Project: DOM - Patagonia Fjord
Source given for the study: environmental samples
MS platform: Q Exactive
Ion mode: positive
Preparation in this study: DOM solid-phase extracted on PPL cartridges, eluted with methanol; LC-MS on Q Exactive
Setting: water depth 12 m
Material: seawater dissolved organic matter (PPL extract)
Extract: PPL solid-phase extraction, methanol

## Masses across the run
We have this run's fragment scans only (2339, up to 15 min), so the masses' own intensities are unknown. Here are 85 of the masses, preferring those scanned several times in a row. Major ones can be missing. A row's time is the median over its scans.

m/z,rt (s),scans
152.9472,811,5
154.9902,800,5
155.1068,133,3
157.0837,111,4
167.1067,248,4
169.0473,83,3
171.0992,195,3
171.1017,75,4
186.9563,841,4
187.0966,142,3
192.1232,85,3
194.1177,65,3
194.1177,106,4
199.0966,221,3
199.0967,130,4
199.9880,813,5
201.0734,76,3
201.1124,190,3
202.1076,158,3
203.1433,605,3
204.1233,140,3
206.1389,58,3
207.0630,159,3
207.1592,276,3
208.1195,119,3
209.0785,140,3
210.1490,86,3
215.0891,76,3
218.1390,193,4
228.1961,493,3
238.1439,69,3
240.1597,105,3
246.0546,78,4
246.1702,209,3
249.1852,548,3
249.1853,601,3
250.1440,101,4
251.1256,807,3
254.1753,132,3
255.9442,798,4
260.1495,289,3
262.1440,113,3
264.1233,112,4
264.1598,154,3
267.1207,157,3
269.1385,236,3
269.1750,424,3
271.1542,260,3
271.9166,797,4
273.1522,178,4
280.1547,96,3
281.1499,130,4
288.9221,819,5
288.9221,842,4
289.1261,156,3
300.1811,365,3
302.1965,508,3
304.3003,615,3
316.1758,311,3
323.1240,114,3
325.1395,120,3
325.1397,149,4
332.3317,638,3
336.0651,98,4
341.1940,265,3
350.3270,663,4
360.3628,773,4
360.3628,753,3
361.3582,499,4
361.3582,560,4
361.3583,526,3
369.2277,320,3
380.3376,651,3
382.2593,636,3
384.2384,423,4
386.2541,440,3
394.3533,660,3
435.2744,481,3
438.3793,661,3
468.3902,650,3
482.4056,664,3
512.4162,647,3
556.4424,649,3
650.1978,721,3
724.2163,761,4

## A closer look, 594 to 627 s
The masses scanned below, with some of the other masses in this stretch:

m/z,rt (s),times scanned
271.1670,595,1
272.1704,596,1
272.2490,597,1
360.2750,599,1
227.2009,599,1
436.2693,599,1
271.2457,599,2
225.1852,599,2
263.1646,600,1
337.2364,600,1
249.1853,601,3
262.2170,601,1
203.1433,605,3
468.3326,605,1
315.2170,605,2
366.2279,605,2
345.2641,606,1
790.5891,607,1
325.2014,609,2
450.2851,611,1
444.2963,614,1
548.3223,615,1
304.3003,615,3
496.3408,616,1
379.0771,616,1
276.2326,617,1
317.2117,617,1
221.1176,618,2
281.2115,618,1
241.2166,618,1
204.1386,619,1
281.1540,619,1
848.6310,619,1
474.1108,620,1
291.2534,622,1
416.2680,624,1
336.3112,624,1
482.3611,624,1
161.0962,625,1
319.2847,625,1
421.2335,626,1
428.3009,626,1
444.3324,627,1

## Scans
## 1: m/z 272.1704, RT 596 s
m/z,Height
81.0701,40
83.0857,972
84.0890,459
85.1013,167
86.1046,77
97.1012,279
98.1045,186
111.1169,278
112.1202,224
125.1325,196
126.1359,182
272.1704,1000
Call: No confident match or formula.

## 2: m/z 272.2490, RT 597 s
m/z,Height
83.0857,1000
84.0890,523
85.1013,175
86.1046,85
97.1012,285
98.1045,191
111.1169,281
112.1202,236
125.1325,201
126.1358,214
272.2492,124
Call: Tentative composition C17H35S+. What was isolated is the M+1 isotope of that ion.

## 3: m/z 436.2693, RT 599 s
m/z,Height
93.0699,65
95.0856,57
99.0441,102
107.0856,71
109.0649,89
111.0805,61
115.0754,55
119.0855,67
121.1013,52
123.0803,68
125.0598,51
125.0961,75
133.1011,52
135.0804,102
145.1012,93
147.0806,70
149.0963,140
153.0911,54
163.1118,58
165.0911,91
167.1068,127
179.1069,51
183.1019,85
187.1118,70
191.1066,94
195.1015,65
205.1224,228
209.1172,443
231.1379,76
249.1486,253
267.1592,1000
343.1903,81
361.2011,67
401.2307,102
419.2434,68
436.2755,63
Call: Neutral losses: H2O + NH3 to 401.2307. Assigned ions: 267.1592 C15H23O4+, 209.1172 C12H17O3+. Ion C24H38NO6+, likely [M+NH4]+ of C24H34O6; structure open.

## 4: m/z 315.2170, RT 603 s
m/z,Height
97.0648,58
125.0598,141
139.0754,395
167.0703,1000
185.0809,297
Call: Fragments: 185.0809 C9H13O4+, 167.0703 C9H11O3+, 139.0754 C8H11O2+, 125.0598 C7H9O2+. Ion C17H31O5+, likely [M+H]+ of C17H30O5; structure open.

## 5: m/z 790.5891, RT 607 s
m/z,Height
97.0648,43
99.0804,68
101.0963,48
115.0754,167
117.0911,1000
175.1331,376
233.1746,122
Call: Assigned product ions: 233.1746 C12H25O4+, 175.1331 C9H19O3+, 117.0911 C6H13O2+, 115.0754 C6H11O2+, 101.0963 C6H13O+, 99.0804 C6H11O+. [M+NH4]+ of C39H80O14, probably CC(O)COC(C)COC(C)COC(C)COC(C)COC(C)COC(C)COC(C)COC(C)COC(C)COC(C)COC(C)COC(C)CO.
Chance of each structure for C39H80O14 [M+NH4]+:
CC(O)COC(C)COC(C)COC(C)COC(C)COC(C)COC(C)COC(C)COC(C)COC(C)COC(C)COC(C)COC(C)CO, p=0.74
other, p=0.26

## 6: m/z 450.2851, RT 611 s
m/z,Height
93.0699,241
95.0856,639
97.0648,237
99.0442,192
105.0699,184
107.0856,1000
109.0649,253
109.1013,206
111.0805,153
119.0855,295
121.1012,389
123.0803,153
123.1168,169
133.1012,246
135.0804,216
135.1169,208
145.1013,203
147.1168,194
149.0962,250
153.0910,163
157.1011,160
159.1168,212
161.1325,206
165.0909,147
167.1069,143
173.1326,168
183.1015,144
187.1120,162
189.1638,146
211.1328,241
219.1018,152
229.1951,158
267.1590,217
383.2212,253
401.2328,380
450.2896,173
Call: Peaks explained: 401.2328 C24H33O5+, 383.2212 C24H31O4+, 119.0855 C9H11+, 109.0649 C7H9O+, 107.0856 C8H11+, 95.0856 C7H11+. Ion C25H40NO6+, likely [M+NH4]+ of C25H36O6; structure open.

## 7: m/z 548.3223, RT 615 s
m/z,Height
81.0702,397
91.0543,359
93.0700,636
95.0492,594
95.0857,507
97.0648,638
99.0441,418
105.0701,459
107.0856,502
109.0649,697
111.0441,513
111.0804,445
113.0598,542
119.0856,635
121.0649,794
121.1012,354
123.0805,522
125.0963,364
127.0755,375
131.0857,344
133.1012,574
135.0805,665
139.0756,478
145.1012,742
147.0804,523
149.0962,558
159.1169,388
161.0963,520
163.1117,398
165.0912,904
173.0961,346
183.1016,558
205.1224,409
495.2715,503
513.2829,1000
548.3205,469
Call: Peaks explained: 165.0912 C10H13O2+, 145.1012 C11H13+, 121.0649 C8H9O+, 109.0649 C7H9O+. Ion C30H46NO8+, likely [M+NH4]+ of C30H42O8; structure open.

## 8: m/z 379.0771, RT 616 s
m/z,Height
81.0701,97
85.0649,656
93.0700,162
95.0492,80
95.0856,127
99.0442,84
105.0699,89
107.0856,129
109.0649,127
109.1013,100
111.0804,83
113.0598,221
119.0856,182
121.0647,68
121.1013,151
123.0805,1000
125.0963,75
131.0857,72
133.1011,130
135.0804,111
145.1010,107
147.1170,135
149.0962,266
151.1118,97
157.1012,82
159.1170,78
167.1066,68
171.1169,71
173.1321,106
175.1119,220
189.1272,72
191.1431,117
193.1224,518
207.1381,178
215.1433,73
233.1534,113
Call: By mass alone: 147.1170 C11H15+, 119.0856 C9H11+, 113.0598 C6H9O2+, 93.0700 C7H9+, 85.0649 C5H9O+. Tentative formulas, best first: C19H20ClO4S+, score 0.12.

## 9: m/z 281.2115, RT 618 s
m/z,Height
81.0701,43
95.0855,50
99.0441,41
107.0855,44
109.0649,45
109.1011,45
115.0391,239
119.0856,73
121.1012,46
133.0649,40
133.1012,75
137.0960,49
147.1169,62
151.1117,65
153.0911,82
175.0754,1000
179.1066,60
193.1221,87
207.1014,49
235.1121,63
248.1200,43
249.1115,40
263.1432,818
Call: Fragments: 193.1221 C12H17O2+, 115.0391 C5H7O3+. Tentative composition C17H29O3+. Much of the strong signal is not assigned to this ion.

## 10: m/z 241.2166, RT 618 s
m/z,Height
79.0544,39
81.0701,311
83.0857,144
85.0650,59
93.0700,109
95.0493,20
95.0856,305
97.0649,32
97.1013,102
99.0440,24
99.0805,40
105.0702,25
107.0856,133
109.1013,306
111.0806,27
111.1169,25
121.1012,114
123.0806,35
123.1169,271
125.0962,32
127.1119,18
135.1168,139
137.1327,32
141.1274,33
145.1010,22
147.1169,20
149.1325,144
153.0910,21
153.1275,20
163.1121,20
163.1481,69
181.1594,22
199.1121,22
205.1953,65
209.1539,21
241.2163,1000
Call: Neutral losses: 2 H2O to 205.1953. Peaks explained: 123.1169 C9H15+, 109.1013 C8H13+, 95.0856 C7H11+, 81.0701 C6H9+. Ion C15H29O2+, likely [M+H]+ of C15H28O2; structure open.

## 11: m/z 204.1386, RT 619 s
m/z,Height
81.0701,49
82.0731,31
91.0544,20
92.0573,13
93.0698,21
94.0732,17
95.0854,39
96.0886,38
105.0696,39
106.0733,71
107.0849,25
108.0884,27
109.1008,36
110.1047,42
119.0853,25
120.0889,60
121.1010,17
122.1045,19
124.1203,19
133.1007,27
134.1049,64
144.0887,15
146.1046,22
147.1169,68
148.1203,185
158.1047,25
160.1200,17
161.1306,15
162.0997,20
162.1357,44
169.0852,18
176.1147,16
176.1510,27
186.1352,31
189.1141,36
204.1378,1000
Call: Assigned ions: 147.1169 C11H15+, 81.0701 C6H9+. Tentative composition C13H18NO+.

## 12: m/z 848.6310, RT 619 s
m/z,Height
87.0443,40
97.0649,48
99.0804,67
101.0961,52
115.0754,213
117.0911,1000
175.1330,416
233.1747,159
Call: Assigned product ions: 175.1330 C9H19O3+, 117.0911 C6H13O2+. [M+NH4]+ of C42H86O15, probably CC(O)COC(C)COC(C)COC(C)COC(C)COC(C)COC(C)COC(C)COC(C)COC(C)COC(C)COC(C)COC(C)COC(C)CO.
Chance of each structure for C42H86O15 [M+NH4]+:
CC(O)COC(C)COC(C)COC(C)COC(C)COC(C)COC(C)COC(C)COC(C)COC(C)COC(C)COC(C)COC(C)COC(C)CO, p=0.77
other, p=0.23

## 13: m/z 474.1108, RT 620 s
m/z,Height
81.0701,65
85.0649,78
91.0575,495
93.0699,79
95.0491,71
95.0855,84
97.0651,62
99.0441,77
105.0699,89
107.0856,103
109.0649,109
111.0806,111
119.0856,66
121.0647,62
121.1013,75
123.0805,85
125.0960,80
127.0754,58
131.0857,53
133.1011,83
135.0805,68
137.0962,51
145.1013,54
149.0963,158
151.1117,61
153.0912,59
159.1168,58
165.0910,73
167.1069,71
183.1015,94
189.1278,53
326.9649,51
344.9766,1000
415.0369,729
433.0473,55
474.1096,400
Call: Neutral losses: C3H9N to 415.0369. By mass alone: 111.0806 C7H11O+, 109.0649 C7H9O+, 107.0856 C8H11+, 105.0699 C8H9+, 95.0855 C7H11+.

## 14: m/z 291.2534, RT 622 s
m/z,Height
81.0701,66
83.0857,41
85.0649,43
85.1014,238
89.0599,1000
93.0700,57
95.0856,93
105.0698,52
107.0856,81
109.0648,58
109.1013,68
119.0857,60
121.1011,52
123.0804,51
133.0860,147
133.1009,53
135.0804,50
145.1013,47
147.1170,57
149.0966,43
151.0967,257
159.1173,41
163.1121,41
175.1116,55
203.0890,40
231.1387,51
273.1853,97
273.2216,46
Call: Tentative composition C16H35O4+. May be an in-source fragment.

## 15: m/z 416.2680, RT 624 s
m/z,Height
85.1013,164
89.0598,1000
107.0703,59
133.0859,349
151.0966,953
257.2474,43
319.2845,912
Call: Likely 2-[2-(2-dodecoxyethoxy)ethoxy]ethyl hydrogen sulfate, CCCCCCCCCCCCOCCOCCOCCOS(=O)(=O)O or a close isomer (C18H38O7S, [M+NH4]+).

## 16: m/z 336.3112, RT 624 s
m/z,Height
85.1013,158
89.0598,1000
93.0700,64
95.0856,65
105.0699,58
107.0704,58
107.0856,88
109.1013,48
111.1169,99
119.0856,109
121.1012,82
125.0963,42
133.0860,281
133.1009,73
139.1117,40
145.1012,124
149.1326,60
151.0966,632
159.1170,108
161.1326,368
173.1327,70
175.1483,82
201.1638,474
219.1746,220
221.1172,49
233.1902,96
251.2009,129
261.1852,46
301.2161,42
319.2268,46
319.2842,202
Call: Neutral losses: NH3 to 319.2842. Likely Triethylene Glycol Monododecyl Ether, CCCCCCCCCCCCOCCOCCOCCO or a close isomer (C18H38O4, [M+NH4]+). A better scan would help confirm this.

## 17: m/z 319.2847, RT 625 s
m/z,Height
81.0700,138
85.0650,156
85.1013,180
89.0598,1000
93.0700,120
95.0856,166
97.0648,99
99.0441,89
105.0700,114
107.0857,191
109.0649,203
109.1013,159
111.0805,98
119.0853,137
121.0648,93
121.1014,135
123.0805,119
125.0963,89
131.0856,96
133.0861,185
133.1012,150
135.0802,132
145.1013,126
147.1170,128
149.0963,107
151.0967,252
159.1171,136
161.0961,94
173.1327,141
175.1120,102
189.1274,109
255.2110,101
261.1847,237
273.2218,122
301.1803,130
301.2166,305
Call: Comes out with scan 16, and the two masses fit one molecule, C18H38O4, as [M+NH4]+ there and [M+H]+ here. Fragments: 151.0967 C6H15O4+, 109.1013 C8H13+, 109.0649 C7H9O+, 107.0857 C8H11+, 95.0856 C7H11+, 85.1013 C6H13+. [M+H]+ of C18H38O4; a weak lead is Triethylene Glycol Monododecyl Ether, CCCCCCCCCCCCOCCOCCOCCO or something close to it.
Chance of each structure for C18H38O4 [M+H]+:
Triethylene Glycol Monododecyl Ether, CCCCCCCCCCCCOCCOCCOCCO, p=0.19
other, p=0.81

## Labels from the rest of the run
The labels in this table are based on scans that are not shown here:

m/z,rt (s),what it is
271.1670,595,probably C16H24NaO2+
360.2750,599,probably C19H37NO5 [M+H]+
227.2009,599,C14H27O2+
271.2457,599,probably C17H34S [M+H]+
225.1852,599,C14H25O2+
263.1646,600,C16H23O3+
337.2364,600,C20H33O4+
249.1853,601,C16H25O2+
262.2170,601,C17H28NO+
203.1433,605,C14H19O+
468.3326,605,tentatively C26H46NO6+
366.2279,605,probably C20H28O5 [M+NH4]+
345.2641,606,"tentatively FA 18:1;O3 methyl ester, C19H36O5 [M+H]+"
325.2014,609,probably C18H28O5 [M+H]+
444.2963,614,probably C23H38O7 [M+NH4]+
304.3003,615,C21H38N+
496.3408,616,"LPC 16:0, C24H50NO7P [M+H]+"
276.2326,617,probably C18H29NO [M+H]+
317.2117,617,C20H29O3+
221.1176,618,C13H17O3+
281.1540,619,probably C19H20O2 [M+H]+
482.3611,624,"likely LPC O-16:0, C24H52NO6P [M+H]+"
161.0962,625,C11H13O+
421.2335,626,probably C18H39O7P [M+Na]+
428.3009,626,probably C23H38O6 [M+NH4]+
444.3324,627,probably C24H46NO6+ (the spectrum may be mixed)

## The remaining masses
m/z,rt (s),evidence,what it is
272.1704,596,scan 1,not assigned
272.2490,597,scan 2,perhaps an isotope peak of C17H35S+
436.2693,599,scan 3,probably C24H34O6 [M+NH4]+
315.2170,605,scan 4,probably C17H30O5 [M+H]+
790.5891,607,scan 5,"likely CC(O)COC(C)COC(C)COC(C)COC(C)COC(C)COC(C)COC(C)COC(C)COC(C)COC(C)COC(C)COC(C)CO, C39H80O14 [M+NH4]+, usually a lab contaminant"
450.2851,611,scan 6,probably C25H36O6 [M+NH4]+
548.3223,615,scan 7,probably C30H42O8 [M+NH4]+
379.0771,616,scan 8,not assigned
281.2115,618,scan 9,tentatively C17H29O3+ (the spectrum may be mixed)
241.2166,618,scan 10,probably C15H28O2 [M+H]+
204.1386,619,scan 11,tentatively C13H18NO+
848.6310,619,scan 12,"likely CC(O)COC(C)COC(C)COC(C)COC(C)COC(C)COC(C)COC(C)COC(C)COC(C)COC(C)COC(C)COC(C)COC(C)CO, C42H86O15 [M+NH4]+, usually a lab contaminant"
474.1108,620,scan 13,not assigned
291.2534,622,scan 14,tentatively C16H35O4+
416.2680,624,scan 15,"likely 2-[2-(2-dodecoxyethoxy)ethoxy]ethyl hydrogen sulfate or an isomer, C18H38O7S [M+NH4]+, usually a lab contaminant"
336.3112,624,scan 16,"likely Triethylene Glycol Monododecyl Ether or an isomer, C18H38O4 [M+NH4]+, usually a lab contaminant"
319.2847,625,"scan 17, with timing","probably [M+H]+ of the molecule that gives 336.3112 (likely Triethylene Glycol Monododecyl Ether or an isomer), usually a lab contaminant"

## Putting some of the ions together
- At 624 s, 2 masses probably come from one molecule, likely Triethylene Glycol Monododecyl Ether or an isomer (C18H38O4), usually a lab contaminant: 336.3112 [M+NH4]+ and 319.2847 [M+H]+.